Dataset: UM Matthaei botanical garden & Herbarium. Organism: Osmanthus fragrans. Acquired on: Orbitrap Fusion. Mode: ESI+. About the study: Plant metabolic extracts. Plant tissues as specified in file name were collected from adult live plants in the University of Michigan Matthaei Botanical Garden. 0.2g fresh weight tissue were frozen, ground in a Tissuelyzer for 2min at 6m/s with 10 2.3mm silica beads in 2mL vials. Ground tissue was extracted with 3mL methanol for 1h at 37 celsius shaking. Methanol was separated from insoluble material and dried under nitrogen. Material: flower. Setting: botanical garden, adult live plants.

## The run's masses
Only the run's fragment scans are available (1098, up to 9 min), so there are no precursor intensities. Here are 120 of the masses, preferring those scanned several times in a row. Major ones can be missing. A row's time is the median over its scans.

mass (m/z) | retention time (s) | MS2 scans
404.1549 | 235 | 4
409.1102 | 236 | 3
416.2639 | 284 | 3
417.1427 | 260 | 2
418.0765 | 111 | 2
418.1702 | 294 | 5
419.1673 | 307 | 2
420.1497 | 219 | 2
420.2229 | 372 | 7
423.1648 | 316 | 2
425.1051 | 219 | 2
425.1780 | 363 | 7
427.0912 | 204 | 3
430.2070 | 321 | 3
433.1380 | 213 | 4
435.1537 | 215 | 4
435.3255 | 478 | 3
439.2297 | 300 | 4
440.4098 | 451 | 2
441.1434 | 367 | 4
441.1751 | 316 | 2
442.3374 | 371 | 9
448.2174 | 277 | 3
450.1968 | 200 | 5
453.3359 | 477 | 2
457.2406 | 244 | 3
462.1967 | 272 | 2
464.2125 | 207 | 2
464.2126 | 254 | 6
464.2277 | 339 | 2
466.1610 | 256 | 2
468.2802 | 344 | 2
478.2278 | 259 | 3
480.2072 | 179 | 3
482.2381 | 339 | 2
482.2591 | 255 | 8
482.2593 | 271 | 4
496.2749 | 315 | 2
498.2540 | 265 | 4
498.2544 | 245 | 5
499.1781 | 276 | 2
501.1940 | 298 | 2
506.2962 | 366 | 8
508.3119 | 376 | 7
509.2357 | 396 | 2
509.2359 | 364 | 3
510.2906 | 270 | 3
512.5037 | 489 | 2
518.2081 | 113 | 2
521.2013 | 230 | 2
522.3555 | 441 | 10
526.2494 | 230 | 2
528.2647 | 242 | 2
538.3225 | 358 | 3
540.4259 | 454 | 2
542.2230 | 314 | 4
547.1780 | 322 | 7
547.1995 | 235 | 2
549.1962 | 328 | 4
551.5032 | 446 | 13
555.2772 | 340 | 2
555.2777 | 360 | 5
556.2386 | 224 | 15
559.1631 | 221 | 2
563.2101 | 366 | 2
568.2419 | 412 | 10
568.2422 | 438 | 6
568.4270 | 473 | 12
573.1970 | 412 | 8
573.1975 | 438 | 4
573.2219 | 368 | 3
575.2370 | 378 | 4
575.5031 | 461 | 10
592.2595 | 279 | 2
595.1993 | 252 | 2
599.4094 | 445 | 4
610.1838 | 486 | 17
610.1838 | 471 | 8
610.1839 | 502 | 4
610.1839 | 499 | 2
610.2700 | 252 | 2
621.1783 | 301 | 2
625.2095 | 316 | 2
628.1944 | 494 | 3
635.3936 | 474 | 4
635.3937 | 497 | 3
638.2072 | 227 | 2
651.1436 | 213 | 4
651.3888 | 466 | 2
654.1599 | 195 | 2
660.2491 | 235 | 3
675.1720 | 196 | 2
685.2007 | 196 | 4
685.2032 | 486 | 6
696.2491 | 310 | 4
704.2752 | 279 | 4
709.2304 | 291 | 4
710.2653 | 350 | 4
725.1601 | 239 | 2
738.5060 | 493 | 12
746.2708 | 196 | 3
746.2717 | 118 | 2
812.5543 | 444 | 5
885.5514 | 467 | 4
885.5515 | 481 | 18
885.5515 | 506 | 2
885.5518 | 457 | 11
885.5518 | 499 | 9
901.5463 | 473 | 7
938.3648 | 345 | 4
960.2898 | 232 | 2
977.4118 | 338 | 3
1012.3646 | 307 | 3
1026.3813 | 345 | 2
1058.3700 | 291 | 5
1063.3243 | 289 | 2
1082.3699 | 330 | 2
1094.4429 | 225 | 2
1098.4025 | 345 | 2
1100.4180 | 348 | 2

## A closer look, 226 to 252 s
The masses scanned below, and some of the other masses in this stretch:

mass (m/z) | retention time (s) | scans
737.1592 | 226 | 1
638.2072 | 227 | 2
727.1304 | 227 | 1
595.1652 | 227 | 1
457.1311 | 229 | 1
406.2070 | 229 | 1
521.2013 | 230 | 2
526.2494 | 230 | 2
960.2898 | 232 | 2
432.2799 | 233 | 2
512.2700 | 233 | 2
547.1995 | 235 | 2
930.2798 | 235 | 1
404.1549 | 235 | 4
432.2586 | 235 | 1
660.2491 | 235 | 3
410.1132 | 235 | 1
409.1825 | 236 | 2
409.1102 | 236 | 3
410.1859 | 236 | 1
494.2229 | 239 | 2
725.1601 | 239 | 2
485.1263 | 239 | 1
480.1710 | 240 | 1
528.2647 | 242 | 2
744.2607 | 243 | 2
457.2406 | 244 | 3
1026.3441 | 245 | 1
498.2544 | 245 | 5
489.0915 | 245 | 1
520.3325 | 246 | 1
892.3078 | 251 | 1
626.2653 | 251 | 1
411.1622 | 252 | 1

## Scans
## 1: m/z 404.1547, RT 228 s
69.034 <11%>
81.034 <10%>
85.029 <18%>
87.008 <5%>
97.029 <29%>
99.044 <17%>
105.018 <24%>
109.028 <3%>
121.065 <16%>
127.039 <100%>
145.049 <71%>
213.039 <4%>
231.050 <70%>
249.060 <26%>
Likely formula C17H22O10 ([M+NH4]+, ion C17H26NO10+).
Candidates for C17H22O10 [M+NH4]+, with the chance of each:
O=C(O)CC(=O)OCC1OC(OCCc2ccc(O)cc2)C(O)C(O)C1O (15%)
O=C(O)CC(=O)OCC1OC(Oc2ccc(CCO)cc2)C(O)C(O)C1O (in silico) (5%)
something else (80%)
Peak formulas, by exact mass:
249.060 C9H13O8+ loss of C8H13NO2
231.050 C9H11O7+ loss of C8H15NO3
145.049 C6H9O4+
127.039 C6H7O3+
121.065 C8H9O+
105.018 C3H5O4+
99.044 C5H7O2+
97.029 C5H5O2+
87.008 C3H3O3+
85.029 C4H5O2+
81.034 C5H5O+
69.034 C4H5O+

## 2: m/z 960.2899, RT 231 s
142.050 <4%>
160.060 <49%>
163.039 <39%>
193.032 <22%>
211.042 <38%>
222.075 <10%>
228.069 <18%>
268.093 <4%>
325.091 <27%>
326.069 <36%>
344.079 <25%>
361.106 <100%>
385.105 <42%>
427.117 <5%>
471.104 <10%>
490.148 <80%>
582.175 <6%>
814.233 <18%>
Mass differences fit C6H10O4 to 814.233. Low-mass fragments fit 160.060 C6H10NO4+.

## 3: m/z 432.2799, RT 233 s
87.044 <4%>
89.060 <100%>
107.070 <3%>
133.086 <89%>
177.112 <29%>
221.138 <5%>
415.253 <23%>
[M+NH4]+ of C18H38O10, probably Nonaethylene glycol, OCCOCCOCCOCCOCCOCCOCCOCCOCCO. Likely class: Organooxygen compounds.
Candidates for C18H38O10 [M+NH4]+, with the chance of each:
Nonaethylene glycol, OCCOCCOCCOCCOCCOCCOCCOCCOCCO (88%)
something else (12%)
Peak formulas, by exact mass:
415.253 C18H39O10+ loss of NH3
221.138 C10H21O5+ (*CCOCCOCCOCCOCCO)
177.112 C8H17O4+ (*CCOCCOCCOCCO)
133.086 C6H13O3+ (*CCOCCOCCO)
89.060 C4H9O2+ (*CCOCCO)

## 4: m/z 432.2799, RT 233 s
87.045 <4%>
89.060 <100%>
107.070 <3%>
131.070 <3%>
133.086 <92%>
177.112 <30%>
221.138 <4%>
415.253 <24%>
[M+NH4]+ of C18H38O10, probably Nonaethylene glycol, OCCOCCOCCOCCOCCOCCOCCOCCOCCO. Likely class: Organooxygen compounds.
Candidates for C18H38O10 [M+NH4]+, with the chance of each:
Nonaethylene glycol, OCCOCCOCCOCCOCCOCCOCCOCCOCCO (88%)
something else (12%)
Peak formulas, by exact mass:
415.253 C18H39O10+ loss of NH3
221.138 C10H21O5+ (*CCOCCOCCOCCOCCO)
177.112 C8H17O4+ (*CCOCCOCCOCCO)
133.086 C6H13O3+ (*CCOCCOCCO)
89.060 C4H9O2+ (*CCOCCO)
87.045 C4H7O2+

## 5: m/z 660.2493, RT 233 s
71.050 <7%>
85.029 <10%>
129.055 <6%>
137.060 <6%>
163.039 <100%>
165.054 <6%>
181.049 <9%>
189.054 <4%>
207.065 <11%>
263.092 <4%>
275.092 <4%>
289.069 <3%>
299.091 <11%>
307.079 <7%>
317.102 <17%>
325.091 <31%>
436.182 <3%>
Likely formula C29H38O16 ([M+NH4]+, ion C29H42NO16+).
Peak formulas, by exact mass:
325.091 C15H17O8+
317.102 C17H17O6+
299.091 C17H15O5+
275.092 C15H15O5+
207.065 C11H11O4+
181.049 C9H9O4+
165.054 C9H9O3+
163.039 C9H7O3+
137.060 C8H9O2+
129.055 C6H9O3+
85.029 C4H5O2+
71.050 C4H7O+

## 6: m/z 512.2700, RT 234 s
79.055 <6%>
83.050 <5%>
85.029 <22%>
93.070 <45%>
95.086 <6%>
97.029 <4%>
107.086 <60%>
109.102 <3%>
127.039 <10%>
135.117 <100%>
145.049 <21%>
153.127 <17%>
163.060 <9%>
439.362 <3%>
Likely formula C22H38O12 ([M+NH4]+, ion C22H42NO12+). Likely class: Prenol lipids.
Peak formulas, by exact mass:
163.060 C6H11O5+
153.127 C10H17O+
145.049 C6H9O4+
135.117 C10H15+
127.039 C6H7O3+
107.086 C8H11+
95.086 C7H11+
93.070 C7H9+
85.029 C4H5O2+
83.050 C5H7O+
79.055 C6H7+

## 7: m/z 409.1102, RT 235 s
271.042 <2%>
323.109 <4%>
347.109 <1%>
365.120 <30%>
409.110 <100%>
Elutes with scan 1, and the two masses fit one molecule, C17H22O10, as [M+NH4]+ there and [M+Na]+ here. [M+Na]+ of C17H22O10; a weak lead is O=C(O)CC(=O)OCC1OC(OCCc2ccc(O)cc2)C(O)C(O)C1O or something close to it.
Candidates for C17H22O10 [M+Na]+, with the chance of each:
O=C(O)CC(=O)OCC1OC(OCCc2ccc(O)cc2)C(O)C(O)C1O (40%)
O=C(O)CC(=O)OCC1OC(Oc2ccc(CCO)cc2)C(O)C(O)C1O (in silico) (5%)
something else (55%)
Peak formulas, by exact mass:
409.110 C17H22NaO10+ (precursor)
365.120 C16H22NaO8+ loss of CO2
323.109 C14H20NaO7+ loss of C3H2O3
271.042 C9H12NaO8+ loss of C8H10O2

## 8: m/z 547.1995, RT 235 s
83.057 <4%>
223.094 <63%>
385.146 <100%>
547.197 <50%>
Likely formula C22H36O14 ([M+Na]+, ion C22H36NaO14+).
Peak formulas, by exact mass:
547.197 C22H36NaO14+ (precursor)
385.146 C16H26NaO9+ loss of C6H10O5
223.094 C10H16NaO4+

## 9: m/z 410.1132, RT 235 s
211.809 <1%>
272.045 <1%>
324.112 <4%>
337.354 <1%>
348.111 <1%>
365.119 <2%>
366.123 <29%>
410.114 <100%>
Composition C17H22NaO10+; not identified further. What was isolated is the M+1 isotope of that ion.

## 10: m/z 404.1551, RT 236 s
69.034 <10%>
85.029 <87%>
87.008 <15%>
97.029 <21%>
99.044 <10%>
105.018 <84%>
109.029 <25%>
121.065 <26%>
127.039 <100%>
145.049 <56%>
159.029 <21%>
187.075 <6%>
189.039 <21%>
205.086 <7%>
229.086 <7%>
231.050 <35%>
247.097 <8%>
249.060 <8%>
Elutes with scan 7, and together they fit one molecule, C17H22O10, as [M+Na]+ there and [M+NH4]+ here. So this ion is probably C17H26NO10+.
Peak formulas, by exact mass:
231.050 C9H11O7+ loss of C8H15NO3
189.039 C7H9O6+
159.029 C6H7O5+
145.049 C6H9O4+
127.039 C6H7O3+
121.065 C8H9O+
109.029 C6H5O2+
105.018 C3H5O4+
99.044 C5H7O2+
97.029 C5H5O2+
87.008 C3H3O3+
85.029 C4H5O2+
69.034 C4H5O+

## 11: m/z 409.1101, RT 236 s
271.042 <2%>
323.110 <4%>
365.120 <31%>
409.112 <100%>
Elutes with scan 1, and together they fit one molecule, C17H22O10, as [M+NH4]+ there and [M+Na]+ here. [M+Na]+ of C17H22O10; a weak lead is O=C(O)CC(=O)OCC1OC(OCCc2ccc(O)cc2)C(O)C(O)C1O or something close to it.
Candidates for C17H22O10 [M+Na]+, with the chance of each:
O=C(O)CC(=O)OCC1OC(OCCc2ccc(O)cc2)C(O)C(O)C1O (40%)
O=C(O)CC(=O)OCC1OC(Oc2ccc(CCO)cc2)C(O)C(O)C1O (in silico) (5%)
something else (55%)
Peak formulas, by exact mass:
409.112 C17H22NaO10+ (precursor)
365.120 C16H22NaO8+ loss of CO2
323.110 C14H20NaO7+ loss of C3H2O3
271.042 C9H12NaO8+ loss of C8H10O2

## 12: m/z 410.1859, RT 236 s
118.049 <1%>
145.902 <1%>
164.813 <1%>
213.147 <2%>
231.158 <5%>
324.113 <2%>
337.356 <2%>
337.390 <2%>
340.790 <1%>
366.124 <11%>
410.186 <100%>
Likely formula C26H23N3O2 ([M+H]+, ion C26H24N3O2+).

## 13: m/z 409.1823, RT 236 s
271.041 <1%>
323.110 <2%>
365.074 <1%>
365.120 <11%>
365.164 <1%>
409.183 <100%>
Ion formula probably C19H30NaO8+. A better scan would help confirm this.
Peak formulas, by exact mass:
409.183 C19H30NaO8+ (precursor)
365.120 C16H22NaO8+ loss of C3H8
323.110 C14H20NaO7+ loss of C5H10O

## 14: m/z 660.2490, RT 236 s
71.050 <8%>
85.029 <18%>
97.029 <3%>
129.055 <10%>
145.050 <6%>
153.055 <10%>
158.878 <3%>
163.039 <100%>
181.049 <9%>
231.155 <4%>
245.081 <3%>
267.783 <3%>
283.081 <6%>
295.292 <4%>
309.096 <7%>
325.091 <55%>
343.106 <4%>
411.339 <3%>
Likely formula C29H38O16 ([M+NH4]+, ion C29H42NO16+).
Peak formulas, by exact mass:
325.091 C15H17O8+
309.096 C15H17O7+
283.081 C13H15O7+
181.049 C9H9O4+
163.039 C9H7O3+
153.055 C8H9O3+
145.050 C6H9O4+
129.055 C6H9O3+
85.029 C4H5O2+
71.050 C4H7O+

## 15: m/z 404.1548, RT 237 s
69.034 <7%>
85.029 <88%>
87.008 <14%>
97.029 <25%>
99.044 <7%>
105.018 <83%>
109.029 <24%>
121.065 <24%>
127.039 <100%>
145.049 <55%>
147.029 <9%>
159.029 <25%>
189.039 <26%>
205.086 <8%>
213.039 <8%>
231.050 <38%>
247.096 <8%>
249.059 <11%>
Comes out with scan 7, and together they fit one molecule, C17H22O10, as [M+Na]+ there and [M+NH4]+ here. That would make the ion C17H26NO10+.
Candidates for C17H22O10 [M+NH4]+, with the chance of each:
O=C(O)CC(=O)OCC1OC(OCCc2ccc(O)cc2)C(O)C(O)C1O (15%)
O=C(O)CC(=O)OCC1OC(Oc2ccc(CCO)cc2)C(O)C(O)C1O (in silico) (5%)
something else (80%)
Peak formulas, by exact mass:
249.059 C9H13O8+ loss of C8H13NO2
247.096 C14H15O4+
231.050 C9H11O7+ loss of C8H15NO3
213.039 C9H9O6+ loss of C8H17NO4
205.086 C12H13O3+ loss of C5H13NO7
189.039 C7H9O6+
159.029 C6H7O5+
147.029 C5H7O5+
145.049 C6H9O4+
127.039 C6H7O3+
121.065 C8H9O+
109.029 C6H5O2+
105.018 C3H5O4+
99.044 C5H7O2+
97.029 C5H5O2+
87.008 C3H3O3+
85.029 C4H5O2+
69.034 C4H5O+

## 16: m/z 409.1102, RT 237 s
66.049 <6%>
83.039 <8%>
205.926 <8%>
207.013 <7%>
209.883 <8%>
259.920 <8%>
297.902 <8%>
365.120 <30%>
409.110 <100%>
Appears at about the same time as scan 1, and together they fit one molecule, C17H22O10, as [M+NH4]+ there and [M+Na]+ here. That would make the ion C17H22NaO10+.

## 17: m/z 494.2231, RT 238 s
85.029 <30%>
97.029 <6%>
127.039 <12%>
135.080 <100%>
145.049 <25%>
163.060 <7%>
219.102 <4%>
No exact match. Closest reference: Benzyl gentiobioside, OCC1OC(OCC2OC(OCc3ccccc3)C(O)C(O)C2O)C(O)C(O)C1O ([M+NH4]+ 450.1970), shifted by +44.0262 (+C2H4O). Formula C21H32O12, [M+NH4]+. Treat the relationship as a lead only.
Peak formulas, by exact mass:
219.102 C13H15O3+
163.060 C6H11O5+
145.049 C6H9O4+
135.080 C9H11O+
127.039 C6H7O3+
97.029 C5H5O2+
85.029 C4H5O2+

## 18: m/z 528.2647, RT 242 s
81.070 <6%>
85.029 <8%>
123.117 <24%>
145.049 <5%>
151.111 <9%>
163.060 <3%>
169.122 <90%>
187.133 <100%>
Likely formula C22H38O13 ([M+NH4]+, ion C22H42NO13+).
Peak formulas, by exact mass:
187.133 C10H19O3+
169.122 C10H17O2+
151.111 C10H15O+
145.049 C6H9O4+
123.117 C9H15+
85.029 C4H5O2+
81.070 C6H9+

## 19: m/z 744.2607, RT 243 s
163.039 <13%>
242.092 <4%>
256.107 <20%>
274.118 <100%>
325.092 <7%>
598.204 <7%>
Candidate ion formulas, none certain: C35H42N3O15+, score 0.28.

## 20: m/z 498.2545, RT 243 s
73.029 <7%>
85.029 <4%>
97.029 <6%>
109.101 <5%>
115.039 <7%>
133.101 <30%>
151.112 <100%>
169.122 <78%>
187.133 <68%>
Likely formula C21H36O12 ([M+NH4]+, ion C21H40NO12+).
Peak formulas, by exact mass:
187.133 C10H19O3+
169.122 C10H17O2+
151.112 C10H15O+
133.101 C10H13+
115.039 C5H7O3+
109.101 C8H13+
97.029 C5H5O2+
73.029 C3H5O2+

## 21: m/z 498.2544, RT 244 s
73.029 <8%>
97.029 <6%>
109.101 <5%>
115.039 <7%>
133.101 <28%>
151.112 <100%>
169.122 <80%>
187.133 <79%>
Likely formula C21H36O12 ([M+NH4]+, ion C21H40NO12+).
Peak formulas, by exact mass:
187.133 C10H19O3+
169.122 C10H17O2+
151.112 C10H15O+
133.101 C10H13+
115.039 C5H7O3+
109.101 C8H13+
97.029 C5H5O2+
73.029 C3H5O2+

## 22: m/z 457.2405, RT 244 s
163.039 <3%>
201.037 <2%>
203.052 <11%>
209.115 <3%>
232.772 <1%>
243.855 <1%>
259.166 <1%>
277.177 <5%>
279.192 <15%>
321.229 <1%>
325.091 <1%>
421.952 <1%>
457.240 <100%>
Likely formula C21H38O9 ([M+Na]+, ion C21H38NaO9+).
Peak formulas, by exact mass:
457.240 C21H38NaO9+ (precursor)
279.192 C15H28NaO3+ loss of C6H10O6
277.177 C15H26NaO3+ loss of C6H12O6
259.166 C15H24NaO2+ loss of C6H14O7
209.115 C10H18NaO3+
203.052 C6H12NaO6+
201.037 C6H10NaO6+
163.039 C9H7O3+

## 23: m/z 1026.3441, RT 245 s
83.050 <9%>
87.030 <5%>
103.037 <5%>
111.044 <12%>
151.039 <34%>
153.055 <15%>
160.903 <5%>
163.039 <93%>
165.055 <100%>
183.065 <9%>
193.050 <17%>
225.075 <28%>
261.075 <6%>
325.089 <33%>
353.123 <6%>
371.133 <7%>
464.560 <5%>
Ion formula probably C46H60NO25+.
Peak formulas, by exact mass:
371.133 C17H23O9+
353.123 C17H21O8+
261.075 C14H13O5+
225.075 C11H13O5+
193.050 C10H9O4+
183.065 C9H11O4+
165.055 C9H9O3+
163.039 C9H7O3+
153.055 C8H9O3+
151.039 C8H7O3+
111.044 C6H7O2+
83.050 C5H7O+

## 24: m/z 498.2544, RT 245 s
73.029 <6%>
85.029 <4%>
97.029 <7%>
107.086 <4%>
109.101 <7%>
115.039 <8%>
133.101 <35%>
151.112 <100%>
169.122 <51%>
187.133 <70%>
Likely formula C21H36O12 ([M+NH4]+, ion C21H40NO12+).
Peak formulas, by exact mass:
187.133 C10H19O3+
169.122 C10H17O2+
151.112 C10H15O+
133.101 C10H13+
115.039 C5H7O3+
109.101 C8H13+
97.029 C5H5O2+
73.029 C3H5O2+

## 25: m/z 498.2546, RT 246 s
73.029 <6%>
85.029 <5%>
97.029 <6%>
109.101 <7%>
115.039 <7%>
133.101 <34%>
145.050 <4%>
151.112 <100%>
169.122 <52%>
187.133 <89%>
Likely formula C21H36O12 ([M+NH4]+, ion C21H40NO12+).
Peak formulas, by exact mass:
187.133 C10H19O3+
169.122 C10H17O2+
151.112 C10H15O+
133.101 C10H13+
115.039 C5H7O3+
109.101 C8H13+
97.029 C5H5O2+
85.029 C4H5O2+
73.029 C3H5O2+

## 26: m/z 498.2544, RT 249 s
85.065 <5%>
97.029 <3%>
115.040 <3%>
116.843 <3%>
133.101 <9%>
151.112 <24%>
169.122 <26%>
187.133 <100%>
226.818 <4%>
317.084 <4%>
Likely formula C21H36O12 ([M+NH4]+, ion C21H40NO12+).
Peak formulas, by exact mass:
187.133 C10H19O3+
169.122 C10H17O2+
151.112 C10H15O+
133.101 C10H13+
85.065 C5H9O+

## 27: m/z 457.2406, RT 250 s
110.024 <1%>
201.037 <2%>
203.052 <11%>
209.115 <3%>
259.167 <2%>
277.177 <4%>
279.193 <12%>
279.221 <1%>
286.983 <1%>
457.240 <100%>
Likely formula C21H38O9 ([M+Na]+, ion C21H38NaO9+).
Peak formulas, by exact mass:
457.240 C21H38NaO9+ (precursor)
279.193 C15H28NaO3+ loss of C6H10O6
277.177 C15H26NaO3+ loss of C6H12O6
259.167 C15H24NaO2+ loss of C6H14O7
209.115 C10H18NaO3+
203.052 C6H12NaO6+
201.037 C6H10NaO6+

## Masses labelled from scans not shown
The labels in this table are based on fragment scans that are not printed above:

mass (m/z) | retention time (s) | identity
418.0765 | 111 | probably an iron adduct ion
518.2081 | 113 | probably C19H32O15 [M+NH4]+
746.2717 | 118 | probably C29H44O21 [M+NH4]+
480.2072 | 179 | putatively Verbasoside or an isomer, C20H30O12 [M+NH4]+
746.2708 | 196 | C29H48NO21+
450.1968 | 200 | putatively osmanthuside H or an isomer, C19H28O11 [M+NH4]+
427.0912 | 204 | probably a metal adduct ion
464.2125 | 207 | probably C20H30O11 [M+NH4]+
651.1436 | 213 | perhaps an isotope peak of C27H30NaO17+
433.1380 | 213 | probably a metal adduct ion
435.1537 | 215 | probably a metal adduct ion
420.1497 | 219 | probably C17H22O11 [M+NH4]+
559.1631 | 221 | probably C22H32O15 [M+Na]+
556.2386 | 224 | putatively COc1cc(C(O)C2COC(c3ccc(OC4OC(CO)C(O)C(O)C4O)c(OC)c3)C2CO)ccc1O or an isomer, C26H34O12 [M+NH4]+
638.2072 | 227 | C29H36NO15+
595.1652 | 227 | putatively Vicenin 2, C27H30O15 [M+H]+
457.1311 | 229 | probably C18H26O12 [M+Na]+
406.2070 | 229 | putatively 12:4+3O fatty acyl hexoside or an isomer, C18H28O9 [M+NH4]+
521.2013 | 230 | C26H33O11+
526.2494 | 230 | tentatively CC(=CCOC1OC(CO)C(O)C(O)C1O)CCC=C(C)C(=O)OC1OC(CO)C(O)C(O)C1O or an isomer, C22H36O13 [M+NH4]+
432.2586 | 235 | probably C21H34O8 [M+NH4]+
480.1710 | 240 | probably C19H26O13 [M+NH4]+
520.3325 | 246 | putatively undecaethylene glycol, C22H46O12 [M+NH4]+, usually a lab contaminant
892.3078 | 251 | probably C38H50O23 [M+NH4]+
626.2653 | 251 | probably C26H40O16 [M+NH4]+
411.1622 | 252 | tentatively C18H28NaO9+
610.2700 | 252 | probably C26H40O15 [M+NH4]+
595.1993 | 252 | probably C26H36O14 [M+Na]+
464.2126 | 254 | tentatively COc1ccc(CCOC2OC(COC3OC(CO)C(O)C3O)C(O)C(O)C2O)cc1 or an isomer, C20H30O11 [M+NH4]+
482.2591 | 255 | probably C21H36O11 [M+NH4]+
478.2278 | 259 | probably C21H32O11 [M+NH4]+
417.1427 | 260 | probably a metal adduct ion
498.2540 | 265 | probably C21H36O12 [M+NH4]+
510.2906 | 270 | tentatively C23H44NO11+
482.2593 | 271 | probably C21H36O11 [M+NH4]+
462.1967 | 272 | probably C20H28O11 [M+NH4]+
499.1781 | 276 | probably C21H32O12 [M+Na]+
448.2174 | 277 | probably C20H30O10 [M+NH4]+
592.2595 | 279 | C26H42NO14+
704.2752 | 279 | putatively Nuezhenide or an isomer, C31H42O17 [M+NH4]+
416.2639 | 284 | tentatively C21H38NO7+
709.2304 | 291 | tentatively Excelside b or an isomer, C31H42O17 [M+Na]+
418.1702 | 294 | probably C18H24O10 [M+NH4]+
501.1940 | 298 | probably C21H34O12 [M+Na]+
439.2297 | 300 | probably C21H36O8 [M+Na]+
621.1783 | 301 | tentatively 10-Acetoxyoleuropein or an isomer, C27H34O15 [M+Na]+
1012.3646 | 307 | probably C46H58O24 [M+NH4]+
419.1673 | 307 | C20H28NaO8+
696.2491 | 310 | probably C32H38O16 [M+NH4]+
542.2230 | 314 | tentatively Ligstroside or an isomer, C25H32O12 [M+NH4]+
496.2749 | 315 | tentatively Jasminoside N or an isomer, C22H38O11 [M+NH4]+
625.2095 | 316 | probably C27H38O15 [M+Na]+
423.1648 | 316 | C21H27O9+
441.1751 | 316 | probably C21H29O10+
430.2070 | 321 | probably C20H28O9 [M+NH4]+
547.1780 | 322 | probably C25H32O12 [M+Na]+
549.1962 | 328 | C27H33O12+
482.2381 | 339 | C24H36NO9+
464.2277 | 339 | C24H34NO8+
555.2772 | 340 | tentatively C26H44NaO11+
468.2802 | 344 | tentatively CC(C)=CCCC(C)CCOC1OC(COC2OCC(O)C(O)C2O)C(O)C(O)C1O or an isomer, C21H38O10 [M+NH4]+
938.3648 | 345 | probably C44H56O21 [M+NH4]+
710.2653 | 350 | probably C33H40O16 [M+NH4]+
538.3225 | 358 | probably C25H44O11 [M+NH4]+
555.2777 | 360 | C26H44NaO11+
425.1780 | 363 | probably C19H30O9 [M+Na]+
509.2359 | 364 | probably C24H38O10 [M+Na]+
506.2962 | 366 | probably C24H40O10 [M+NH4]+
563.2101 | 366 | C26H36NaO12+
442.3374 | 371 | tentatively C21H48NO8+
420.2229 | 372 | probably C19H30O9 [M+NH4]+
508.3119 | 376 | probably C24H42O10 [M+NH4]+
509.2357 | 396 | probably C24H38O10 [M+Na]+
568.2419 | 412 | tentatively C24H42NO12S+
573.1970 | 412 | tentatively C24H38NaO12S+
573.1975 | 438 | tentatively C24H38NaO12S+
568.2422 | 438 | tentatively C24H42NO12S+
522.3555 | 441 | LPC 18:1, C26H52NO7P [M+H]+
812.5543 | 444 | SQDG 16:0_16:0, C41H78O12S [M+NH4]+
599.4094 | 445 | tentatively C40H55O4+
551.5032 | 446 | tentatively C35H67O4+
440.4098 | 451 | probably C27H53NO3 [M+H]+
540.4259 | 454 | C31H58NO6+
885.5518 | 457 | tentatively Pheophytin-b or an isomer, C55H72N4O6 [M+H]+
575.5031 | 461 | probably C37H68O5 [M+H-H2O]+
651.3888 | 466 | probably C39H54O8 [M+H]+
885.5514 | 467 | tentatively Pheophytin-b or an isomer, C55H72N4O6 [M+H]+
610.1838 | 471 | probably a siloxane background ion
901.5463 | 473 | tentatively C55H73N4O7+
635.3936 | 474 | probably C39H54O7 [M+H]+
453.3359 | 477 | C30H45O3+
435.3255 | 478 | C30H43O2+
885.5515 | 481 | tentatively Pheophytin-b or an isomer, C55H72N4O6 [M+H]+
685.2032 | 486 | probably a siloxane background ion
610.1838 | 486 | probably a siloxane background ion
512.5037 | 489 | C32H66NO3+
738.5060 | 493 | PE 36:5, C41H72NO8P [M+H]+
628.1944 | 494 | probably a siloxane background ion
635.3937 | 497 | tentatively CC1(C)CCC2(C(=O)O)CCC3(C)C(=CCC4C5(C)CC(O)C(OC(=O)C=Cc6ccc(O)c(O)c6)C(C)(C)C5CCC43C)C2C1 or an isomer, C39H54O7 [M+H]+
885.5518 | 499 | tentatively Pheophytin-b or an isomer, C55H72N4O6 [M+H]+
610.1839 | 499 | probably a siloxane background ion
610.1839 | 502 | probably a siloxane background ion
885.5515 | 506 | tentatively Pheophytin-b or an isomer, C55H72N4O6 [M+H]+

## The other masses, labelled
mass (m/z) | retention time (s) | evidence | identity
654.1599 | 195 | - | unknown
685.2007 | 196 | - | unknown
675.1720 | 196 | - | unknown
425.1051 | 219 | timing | probably [M+Na]+ of the molecule that gives 420.1497 (C17H22O11)
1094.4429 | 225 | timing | probably [2M+NH4]+ of the molecule that gives 556.2386 (C26H34O12)
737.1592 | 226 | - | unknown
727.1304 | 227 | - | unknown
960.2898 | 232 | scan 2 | unknown
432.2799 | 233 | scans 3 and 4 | likely Nonaethylene glycol, C18H38O10 [M+NH4]+, usually a lab contaminant
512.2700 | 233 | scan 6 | probably C22H38O12 [M+NH4]+
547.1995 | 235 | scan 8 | probably C22H36O14 [M+Na]+
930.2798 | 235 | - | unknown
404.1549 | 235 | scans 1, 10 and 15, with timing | probably [M+NH4]+ of the molecule that gives 409.1102 (C17H22O10)
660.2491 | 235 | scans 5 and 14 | probably C29H38O16 [M+NH4]+
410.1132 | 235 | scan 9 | perhaps an isotope peak of C17H22NaO10+
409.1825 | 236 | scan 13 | tentatively C19H30NaO8+
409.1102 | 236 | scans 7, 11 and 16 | tentatively O=C(O)CC(=O)OCC1OC(OCCc2ccc(O)cc2)C(O)C(O)C1O or an isomer, C17H22O10 [M+Na]+
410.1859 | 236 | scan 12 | probably C26H23N3O2 [M+H]+
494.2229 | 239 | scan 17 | probably C21H32O12 [M+NH4]+
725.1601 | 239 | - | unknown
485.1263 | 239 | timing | probably [M+Na]+ of the molecule that gives 480.1710 (C19H26O13)
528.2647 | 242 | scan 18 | probably C22H38O13 [M+NH4]+
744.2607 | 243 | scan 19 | unknown
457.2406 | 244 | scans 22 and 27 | probably C21H38O9 [M+Na]+
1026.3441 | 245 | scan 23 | tentatively C46H60NO25+
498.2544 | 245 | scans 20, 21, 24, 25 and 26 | probably C21H36O12 [M+NH4]+
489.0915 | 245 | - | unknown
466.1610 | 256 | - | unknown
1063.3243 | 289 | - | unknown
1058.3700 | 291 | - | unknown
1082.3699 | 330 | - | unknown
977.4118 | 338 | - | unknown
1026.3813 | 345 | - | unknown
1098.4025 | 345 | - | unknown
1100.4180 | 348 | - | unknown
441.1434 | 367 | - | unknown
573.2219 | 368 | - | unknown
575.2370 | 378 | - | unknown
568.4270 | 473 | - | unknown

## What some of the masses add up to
- At 219 s, 2 masses probably come from one molecule, C17H22O11: 420.1497 [M+NH4]+ and 425.1051 [M+Na]+.
- At 224 s, 2 masses probably come from one molecule, putatively COc1cc(C(O)C2COC(c3ccc(OC4OC(CO)C(O)C(O)C4O)c(OC)c3)C2CO)ccc1O or an isomer (C26H34O12): 556.2386 [M+NH4]+ and 1094.4429 [2M+NH4]+.
- At 236 s, 2 masses probably come from one molecule, tentatively O=C(O)CC(=O)OCC1OC(OCCc2ccc(O)cc2)C(O)C(O)C1O or an isomer (C17H22O10): 409.1102 [M+Na]+ and 404.1549 [M+NH4]+.
- At 240 s, 2 masses probably come from one molecule, C19H26O13: 480.1710 [M+NH4]+ and 485.1263 [M+Na]+.